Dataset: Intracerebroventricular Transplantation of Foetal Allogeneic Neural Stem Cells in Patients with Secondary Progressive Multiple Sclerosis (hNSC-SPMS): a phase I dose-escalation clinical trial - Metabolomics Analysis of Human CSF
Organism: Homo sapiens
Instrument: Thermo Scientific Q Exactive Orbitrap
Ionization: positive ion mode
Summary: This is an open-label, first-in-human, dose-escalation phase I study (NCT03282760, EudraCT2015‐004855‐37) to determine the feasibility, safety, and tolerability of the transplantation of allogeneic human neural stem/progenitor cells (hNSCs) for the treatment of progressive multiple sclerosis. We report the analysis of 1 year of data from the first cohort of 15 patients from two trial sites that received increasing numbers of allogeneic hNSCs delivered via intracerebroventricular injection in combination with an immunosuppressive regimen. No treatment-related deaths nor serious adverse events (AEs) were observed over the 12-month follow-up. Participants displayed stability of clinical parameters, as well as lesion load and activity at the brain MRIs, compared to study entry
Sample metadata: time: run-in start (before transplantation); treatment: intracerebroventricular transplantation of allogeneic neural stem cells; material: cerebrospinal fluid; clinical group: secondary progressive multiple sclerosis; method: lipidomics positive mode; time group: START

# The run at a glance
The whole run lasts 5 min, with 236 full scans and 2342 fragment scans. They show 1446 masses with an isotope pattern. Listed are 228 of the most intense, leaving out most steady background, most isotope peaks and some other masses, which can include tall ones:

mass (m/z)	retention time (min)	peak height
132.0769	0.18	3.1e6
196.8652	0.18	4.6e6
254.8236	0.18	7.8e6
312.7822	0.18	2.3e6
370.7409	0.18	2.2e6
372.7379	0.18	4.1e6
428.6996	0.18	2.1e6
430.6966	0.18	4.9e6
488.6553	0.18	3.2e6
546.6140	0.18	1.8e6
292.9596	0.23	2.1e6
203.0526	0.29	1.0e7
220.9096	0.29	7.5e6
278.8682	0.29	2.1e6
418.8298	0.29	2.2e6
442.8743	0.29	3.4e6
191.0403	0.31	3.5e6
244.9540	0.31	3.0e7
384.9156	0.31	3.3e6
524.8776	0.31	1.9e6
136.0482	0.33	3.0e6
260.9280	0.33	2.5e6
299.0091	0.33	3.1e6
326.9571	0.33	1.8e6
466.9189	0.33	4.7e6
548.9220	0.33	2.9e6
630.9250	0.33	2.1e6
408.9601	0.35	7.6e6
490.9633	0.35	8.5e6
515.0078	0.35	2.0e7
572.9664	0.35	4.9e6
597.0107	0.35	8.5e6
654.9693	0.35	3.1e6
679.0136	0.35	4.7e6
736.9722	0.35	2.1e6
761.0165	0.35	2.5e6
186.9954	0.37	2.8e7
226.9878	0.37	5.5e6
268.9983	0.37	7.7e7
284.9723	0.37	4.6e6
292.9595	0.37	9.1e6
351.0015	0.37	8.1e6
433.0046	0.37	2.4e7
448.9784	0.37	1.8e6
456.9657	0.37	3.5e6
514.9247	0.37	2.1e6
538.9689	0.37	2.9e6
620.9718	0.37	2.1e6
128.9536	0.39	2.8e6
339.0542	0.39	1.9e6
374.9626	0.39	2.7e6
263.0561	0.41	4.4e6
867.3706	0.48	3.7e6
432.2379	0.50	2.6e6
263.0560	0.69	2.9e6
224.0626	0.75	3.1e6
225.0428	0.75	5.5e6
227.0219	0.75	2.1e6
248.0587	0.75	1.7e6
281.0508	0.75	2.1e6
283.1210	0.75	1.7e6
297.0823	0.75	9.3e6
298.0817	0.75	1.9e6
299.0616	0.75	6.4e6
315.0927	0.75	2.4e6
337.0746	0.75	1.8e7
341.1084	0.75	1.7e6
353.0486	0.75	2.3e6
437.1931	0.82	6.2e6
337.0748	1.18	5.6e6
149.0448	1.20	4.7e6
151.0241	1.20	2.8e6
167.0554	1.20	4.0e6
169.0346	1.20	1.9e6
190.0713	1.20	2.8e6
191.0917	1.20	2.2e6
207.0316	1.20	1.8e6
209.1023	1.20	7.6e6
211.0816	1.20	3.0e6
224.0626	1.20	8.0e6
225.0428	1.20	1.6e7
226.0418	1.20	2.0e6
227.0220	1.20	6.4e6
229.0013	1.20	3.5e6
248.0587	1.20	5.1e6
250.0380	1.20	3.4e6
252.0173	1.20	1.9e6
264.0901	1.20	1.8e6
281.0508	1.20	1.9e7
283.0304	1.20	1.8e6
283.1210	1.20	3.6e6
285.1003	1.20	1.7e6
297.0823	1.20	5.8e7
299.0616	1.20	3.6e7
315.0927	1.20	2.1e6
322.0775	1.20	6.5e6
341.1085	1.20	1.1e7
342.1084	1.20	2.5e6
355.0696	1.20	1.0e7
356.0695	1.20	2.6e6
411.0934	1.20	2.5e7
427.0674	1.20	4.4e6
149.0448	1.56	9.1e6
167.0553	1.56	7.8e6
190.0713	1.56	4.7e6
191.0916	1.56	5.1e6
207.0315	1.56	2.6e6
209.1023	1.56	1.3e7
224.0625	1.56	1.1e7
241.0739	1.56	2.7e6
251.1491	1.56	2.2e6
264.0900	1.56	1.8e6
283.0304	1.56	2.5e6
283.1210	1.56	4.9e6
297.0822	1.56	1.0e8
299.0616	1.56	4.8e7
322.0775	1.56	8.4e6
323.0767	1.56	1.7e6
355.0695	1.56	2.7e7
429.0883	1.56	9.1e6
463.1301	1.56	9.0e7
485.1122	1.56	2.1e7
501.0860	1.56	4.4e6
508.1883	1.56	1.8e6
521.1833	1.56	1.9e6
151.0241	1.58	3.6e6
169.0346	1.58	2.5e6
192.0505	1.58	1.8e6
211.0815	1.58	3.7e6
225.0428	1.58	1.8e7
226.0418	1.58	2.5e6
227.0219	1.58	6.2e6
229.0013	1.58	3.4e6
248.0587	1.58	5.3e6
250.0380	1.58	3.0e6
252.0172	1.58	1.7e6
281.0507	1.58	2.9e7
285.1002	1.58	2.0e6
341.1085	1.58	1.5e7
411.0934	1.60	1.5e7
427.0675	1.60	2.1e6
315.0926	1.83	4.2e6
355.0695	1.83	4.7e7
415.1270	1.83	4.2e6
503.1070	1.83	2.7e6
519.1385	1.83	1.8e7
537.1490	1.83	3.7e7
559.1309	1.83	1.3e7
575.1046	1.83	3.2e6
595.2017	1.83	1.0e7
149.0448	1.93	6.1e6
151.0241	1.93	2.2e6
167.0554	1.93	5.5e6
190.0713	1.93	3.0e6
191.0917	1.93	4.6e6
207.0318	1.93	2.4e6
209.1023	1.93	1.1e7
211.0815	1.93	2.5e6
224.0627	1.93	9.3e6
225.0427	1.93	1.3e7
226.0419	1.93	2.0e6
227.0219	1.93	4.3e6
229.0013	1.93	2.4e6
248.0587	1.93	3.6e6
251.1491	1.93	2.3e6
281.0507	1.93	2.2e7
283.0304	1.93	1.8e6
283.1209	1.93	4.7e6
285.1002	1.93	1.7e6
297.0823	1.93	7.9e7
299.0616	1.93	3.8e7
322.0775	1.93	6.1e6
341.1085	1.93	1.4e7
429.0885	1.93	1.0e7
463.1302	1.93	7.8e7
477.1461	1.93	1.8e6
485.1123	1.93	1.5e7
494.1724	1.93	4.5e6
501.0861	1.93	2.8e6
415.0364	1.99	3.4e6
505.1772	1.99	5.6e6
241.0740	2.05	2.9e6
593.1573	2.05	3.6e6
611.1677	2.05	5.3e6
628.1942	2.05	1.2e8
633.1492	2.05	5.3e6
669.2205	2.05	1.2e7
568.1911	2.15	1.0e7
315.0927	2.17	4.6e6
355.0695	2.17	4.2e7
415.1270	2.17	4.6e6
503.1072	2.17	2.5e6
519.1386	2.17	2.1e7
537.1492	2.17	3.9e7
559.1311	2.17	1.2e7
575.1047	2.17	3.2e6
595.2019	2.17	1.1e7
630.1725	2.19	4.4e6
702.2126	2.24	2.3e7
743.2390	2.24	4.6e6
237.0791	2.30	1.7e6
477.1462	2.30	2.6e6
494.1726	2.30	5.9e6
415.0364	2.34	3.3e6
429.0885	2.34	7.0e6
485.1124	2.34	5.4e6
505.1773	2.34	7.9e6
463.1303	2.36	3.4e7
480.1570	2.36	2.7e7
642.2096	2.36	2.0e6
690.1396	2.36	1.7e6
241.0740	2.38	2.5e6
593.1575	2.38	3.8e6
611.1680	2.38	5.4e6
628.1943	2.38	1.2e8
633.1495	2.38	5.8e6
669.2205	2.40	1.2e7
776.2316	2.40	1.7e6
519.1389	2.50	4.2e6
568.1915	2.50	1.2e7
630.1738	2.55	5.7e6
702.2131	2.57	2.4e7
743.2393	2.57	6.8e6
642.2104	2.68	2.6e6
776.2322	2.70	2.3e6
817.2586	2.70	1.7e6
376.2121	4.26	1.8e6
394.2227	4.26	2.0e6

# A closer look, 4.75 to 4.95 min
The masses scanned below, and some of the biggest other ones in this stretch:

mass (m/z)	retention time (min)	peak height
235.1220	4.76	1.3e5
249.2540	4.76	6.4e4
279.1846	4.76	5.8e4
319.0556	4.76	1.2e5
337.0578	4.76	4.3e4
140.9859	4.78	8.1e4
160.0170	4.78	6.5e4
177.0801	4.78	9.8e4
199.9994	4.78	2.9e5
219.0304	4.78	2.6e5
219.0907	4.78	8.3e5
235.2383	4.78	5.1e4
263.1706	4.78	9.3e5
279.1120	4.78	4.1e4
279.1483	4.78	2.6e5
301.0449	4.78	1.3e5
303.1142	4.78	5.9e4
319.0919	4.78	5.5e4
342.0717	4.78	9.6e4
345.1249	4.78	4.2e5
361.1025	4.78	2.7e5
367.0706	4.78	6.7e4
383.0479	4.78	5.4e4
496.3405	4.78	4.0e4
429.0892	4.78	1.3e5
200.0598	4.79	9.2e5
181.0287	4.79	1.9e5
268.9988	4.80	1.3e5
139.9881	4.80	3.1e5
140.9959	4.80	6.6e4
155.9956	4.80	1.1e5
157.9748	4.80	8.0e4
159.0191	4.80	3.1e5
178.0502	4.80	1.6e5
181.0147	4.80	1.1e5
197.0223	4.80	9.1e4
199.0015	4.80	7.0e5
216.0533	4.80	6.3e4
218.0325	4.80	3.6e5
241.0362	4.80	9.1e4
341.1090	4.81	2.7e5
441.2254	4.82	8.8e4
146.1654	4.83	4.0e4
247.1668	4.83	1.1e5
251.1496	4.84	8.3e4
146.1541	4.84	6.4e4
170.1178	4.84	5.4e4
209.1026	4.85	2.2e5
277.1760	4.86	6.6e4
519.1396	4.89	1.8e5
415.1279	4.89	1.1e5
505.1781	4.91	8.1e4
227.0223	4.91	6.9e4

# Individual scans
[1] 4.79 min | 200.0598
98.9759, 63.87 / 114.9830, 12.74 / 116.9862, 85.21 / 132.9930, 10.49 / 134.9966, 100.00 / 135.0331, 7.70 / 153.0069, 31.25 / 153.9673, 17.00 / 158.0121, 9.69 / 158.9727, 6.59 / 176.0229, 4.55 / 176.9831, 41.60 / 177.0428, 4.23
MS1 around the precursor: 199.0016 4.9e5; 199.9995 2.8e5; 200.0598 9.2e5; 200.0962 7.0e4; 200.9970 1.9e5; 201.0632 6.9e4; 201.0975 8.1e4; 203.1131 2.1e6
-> Probably not a sample metabolite as such: calcium adduct ion, CaC8H13N2Na+. (p = 0.68)

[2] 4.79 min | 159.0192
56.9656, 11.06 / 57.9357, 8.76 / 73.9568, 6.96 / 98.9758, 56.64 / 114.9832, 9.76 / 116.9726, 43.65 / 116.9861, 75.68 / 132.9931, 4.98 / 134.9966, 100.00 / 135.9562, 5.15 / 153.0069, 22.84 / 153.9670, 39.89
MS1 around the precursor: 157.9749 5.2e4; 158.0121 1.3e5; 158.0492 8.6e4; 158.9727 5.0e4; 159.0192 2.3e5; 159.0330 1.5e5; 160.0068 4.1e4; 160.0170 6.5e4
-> Reads as inorganic or metal-containing ion. (p = 0.80) The spectrum may be mixed.

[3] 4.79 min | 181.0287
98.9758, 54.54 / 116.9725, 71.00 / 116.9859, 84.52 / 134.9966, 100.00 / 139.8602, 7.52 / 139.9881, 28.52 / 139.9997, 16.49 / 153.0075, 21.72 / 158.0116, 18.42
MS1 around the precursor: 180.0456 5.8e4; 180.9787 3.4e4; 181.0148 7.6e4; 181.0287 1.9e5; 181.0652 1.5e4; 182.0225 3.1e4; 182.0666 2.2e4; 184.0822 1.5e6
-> Reads as inorganic or metal-containing ion. (p = 0.80)

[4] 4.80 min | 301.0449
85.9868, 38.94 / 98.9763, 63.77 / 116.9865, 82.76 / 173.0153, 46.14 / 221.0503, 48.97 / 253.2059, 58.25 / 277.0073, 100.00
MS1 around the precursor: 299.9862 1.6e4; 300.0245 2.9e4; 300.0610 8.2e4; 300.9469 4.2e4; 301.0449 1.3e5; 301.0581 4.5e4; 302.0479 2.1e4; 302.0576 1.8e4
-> Probably not a sample metabolite as such: calcium adduct ion, CaC7H17O10+. This scan alone may not settle the call. (p = 0.70)

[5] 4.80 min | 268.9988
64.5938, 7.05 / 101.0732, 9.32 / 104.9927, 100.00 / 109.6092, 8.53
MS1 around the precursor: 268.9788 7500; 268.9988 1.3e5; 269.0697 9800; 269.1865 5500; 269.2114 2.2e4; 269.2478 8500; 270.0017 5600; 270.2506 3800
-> Probably not a sample metabolite as such: salt cluster ion, C6H9O6Na4+. This scan alone may not settle the call. (p = 0.95)

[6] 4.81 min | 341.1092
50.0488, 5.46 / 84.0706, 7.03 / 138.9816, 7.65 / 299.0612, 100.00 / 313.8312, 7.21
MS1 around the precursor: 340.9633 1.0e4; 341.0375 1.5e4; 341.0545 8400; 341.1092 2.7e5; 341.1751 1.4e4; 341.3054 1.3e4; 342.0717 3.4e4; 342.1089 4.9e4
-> Reads as siloxane background ion. This scan alone may not settle the call. (p = 0.93)

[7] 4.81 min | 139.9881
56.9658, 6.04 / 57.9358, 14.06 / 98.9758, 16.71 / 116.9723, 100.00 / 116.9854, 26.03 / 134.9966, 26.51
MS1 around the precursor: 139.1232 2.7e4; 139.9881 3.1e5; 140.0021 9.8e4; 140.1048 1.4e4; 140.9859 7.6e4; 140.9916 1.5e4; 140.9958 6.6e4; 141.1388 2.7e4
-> Reads as inorganic or metal-containing ion. (p = 0.80)

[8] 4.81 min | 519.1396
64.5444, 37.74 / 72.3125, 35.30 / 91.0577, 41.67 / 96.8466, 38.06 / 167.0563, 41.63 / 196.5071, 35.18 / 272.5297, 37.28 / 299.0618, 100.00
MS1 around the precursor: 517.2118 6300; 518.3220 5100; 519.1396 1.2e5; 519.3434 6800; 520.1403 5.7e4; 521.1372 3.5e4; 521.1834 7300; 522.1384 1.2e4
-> Reads as siloxane background ion. (p = 0.95)

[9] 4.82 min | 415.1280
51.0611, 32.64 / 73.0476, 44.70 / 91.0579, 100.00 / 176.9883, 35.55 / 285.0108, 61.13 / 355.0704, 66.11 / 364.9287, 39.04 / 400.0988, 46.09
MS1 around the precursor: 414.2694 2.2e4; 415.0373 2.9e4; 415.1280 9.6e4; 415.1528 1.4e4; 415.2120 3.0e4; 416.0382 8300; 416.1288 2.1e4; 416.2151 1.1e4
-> Reads as siloxane background ion. (p = 0.95)

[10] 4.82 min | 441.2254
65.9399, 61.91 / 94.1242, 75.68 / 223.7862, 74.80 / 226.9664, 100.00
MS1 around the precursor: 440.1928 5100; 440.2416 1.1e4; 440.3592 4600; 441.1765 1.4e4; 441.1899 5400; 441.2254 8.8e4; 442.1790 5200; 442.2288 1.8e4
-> Best ion formula, uncertain: C24H34NaO6+. This ion alone may not settle the call. Some main peaks are unassigned, so the spectrum may be mixed.

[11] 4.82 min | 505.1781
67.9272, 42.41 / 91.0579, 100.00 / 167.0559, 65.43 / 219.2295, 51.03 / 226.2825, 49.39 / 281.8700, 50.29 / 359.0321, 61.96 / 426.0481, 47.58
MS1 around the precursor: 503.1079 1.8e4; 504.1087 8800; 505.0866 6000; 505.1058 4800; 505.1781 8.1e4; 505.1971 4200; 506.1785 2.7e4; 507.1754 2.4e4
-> Reads as siloxane background ion. This scan alone may not settle the call. (p = 0.93)

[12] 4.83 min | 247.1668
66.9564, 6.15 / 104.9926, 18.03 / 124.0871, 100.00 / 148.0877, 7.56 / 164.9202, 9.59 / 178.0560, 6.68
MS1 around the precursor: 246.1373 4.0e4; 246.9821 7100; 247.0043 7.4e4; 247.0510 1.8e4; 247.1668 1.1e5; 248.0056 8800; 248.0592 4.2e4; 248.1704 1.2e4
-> Possibly a dimer of the ion at 124.0871. The spectrum may be mixed.

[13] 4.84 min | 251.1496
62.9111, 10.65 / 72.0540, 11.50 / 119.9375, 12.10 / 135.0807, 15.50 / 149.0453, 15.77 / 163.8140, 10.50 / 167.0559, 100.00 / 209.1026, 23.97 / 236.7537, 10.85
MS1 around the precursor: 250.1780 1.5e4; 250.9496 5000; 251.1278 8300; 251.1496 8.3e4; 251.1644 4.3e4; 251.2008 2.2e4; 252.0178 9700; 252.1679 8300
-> Reads as siloxane background ion. This scan alone may not settle the call. (p = 0.93) The spectrum may be mixed.

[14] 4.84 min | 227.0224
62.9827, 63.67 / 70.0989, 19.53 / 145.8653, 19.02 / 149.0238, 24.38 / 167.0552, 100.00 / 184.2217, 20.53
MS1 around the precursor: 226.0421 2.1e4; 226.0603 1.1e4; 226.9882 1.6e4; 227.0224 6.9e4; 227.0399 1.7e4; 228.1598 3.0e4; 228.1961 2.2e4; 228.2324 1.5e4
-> Reads as siloxane background ion. (p = 0.95) The spectrum may be mixed.

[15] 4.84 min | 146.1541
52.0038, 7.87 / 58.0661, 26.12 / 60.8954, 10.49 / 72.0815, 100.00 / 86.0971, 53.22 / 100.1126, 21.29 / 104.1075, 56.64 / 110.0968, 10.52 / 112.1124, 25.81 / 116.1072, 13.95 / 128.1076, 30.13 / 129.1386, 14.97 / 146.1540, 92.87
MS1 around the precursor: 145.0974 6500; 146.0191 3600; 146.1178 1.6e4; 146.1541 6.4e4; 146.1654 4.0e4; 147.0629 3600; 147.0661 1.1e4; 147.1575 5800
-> C8H20NO+; most likely C8H19NO as [M+H]+. No structure assigned. (p = 0.85).
Annotated peaks:
  146.1540 C8H20NO+ precursor
  116.1072 C6H14NO+ (C2H6 lost)
  112.1124 C7H14N+
  104.1075 C5H14NO+ (C3H6 lost)
  100.1126 C6H14N+ (C2H6O lost)
  86.0971 C5H12N+ (C3H8O lost)
  72.0815 C4H10N+ (C4H10O lost)
  58.0661 C3H8N+ (C5H12O lost)

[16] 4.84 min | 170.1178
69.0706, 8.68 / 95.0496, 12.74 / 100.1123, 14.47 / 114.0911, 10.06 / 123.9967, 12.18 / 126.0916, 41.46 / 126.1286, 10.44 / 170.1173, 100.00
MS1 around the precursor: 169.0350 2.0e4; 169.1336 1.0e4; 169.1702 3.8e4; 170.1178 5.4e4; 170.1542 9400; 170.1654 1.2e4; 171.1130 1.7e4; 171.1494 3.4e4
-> The ion is C9H16NO2+. This scan alone may not settle the call. (p = 0.97).
Annotated peaks:
  170.1173 C9H16NO2+ precursor
  126.1286 C8H16N+ (CO2 lost)
  126.0916 C7H12NO+ (C2H4O lost)
  114.0911 C6H12NO+ (C3H4O lost)
  100.1123 C6H14N+ (C3H2O2 lost)
  95.0496 C6H7O+ (C3H9NO lost)
  69.0706 C5H9+

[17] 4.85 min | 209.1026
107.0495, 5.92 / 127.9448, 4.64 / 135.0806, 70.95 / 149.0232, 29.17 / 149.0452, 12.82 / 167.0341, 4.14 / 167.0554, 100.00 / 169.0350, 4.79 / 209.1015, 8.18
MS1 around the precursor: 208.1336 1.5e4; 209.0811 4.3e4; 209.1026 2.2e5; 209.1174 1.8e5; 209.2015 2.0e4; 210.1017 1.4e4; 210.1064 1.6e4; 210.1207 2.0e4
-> Losses from the precursor: C3H6 to 167.0554. The spectrum may be mixed.

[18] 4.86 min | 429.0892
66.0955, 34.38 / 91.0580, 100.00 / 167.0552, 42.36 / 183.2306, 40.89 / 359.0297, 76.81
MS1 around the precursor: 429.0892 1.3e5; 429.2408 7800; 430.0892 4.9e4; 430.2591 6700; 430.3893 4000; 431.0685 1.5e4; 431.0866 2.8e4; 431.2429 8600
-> Reads as siloxane background ion. This scan alone may not settle the call. (p = 0.93)

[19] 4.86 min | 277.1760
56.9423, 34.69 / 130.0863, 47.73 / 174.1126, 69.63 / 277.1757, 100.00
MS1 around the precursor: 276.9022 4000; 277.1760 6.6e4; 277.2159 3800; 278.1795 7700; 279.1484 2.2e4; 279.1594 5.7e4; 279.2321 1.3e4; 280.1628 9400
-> Best ion formula, uncertain: C12H25N2O5+. (p = 0.51).
Annotated peaks:
  277.1757 C12H25N2O5+ precursor
  174.1126 C8H16NO3+
  130.0863 C6H12NO2+
Possible structures for C12H24N2O5 [M+H]+ (probability):
  CC(C)NC(=O)OCCOCCOC(=O)NC(C)C: 10%
  not listed: 90%

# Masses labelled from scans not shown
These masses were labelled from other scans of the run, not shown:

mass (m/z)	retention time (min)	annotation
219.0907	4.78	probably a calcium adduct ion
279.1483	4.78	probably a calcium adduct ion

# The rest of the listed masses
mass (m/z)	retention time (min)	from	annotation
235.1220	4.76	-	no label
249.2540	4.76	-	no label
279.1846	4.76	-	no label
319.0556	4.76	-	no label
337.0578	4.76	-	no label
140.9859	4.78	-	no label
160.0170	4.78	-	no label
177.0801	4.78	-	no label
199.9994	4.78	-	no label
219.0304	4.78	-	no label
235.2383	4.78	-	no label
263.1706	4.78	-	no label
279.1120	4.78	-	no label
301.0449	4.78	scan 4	probably a calcium adduct ion
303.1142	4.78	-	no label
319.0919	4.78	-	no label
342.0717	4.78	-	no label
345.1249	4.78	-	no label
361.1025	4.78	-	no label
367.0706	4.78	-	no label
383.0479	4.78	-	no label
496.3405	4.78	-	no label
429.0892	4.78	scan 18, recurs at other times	probably a siloxane background ion (perhaps background, or a peak's tail)
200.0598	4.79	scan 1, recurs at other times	probably a calcium adduct ion (perhaps background, or a peak's tail)
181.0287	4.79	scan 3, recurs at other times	probably an inorganic or metal-containing ion (perhaps background, or a peak's tail)
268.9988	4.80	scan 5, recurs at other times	probably a salt cluster ion (perhaps background, or a peak's tail)
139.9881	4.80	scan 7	probably an inorganic or metal-containing ion
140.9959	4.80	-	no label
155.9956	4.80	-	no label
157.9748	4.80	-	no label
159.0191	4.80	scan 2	probably an inorganic or metal-containing ion
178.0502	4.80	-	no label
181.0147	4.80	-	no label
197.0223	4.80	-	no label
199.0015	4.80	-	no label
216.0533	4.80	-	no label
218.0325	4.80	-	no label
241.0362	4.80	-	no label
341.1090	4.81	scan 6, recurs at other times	probably a siloxane background ion (perhaps background, or a peak's tail)
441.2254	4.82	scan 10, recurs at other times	tentatively C24H34NaO6+ (the spectrum may be mixed) (perhaps background, or a peak's tail)
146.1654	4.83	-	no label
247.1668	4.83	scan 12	no label
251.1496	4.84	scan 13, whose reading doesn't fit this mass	no label
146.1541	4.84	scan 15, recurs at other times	probably C8H19NO [M+H]+ (perhaps background, or a peak's tail)
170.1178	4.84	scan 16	probably C9H16NO2+
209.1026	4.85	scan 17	no label
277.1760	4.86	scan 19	tentatively C12H25N2O5+
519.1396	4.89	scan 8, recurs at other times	probably a siloxane background ion (perhaps background, or a peak's tail)
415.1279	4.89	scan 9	probably a siloxane background ion
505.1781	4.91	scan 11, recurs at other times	probably a siloxane background ion (perhaps background, or a peak's tail)
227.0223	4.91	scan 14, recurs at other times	probably a siloxane background ion (perhaps background, or a peak's tail)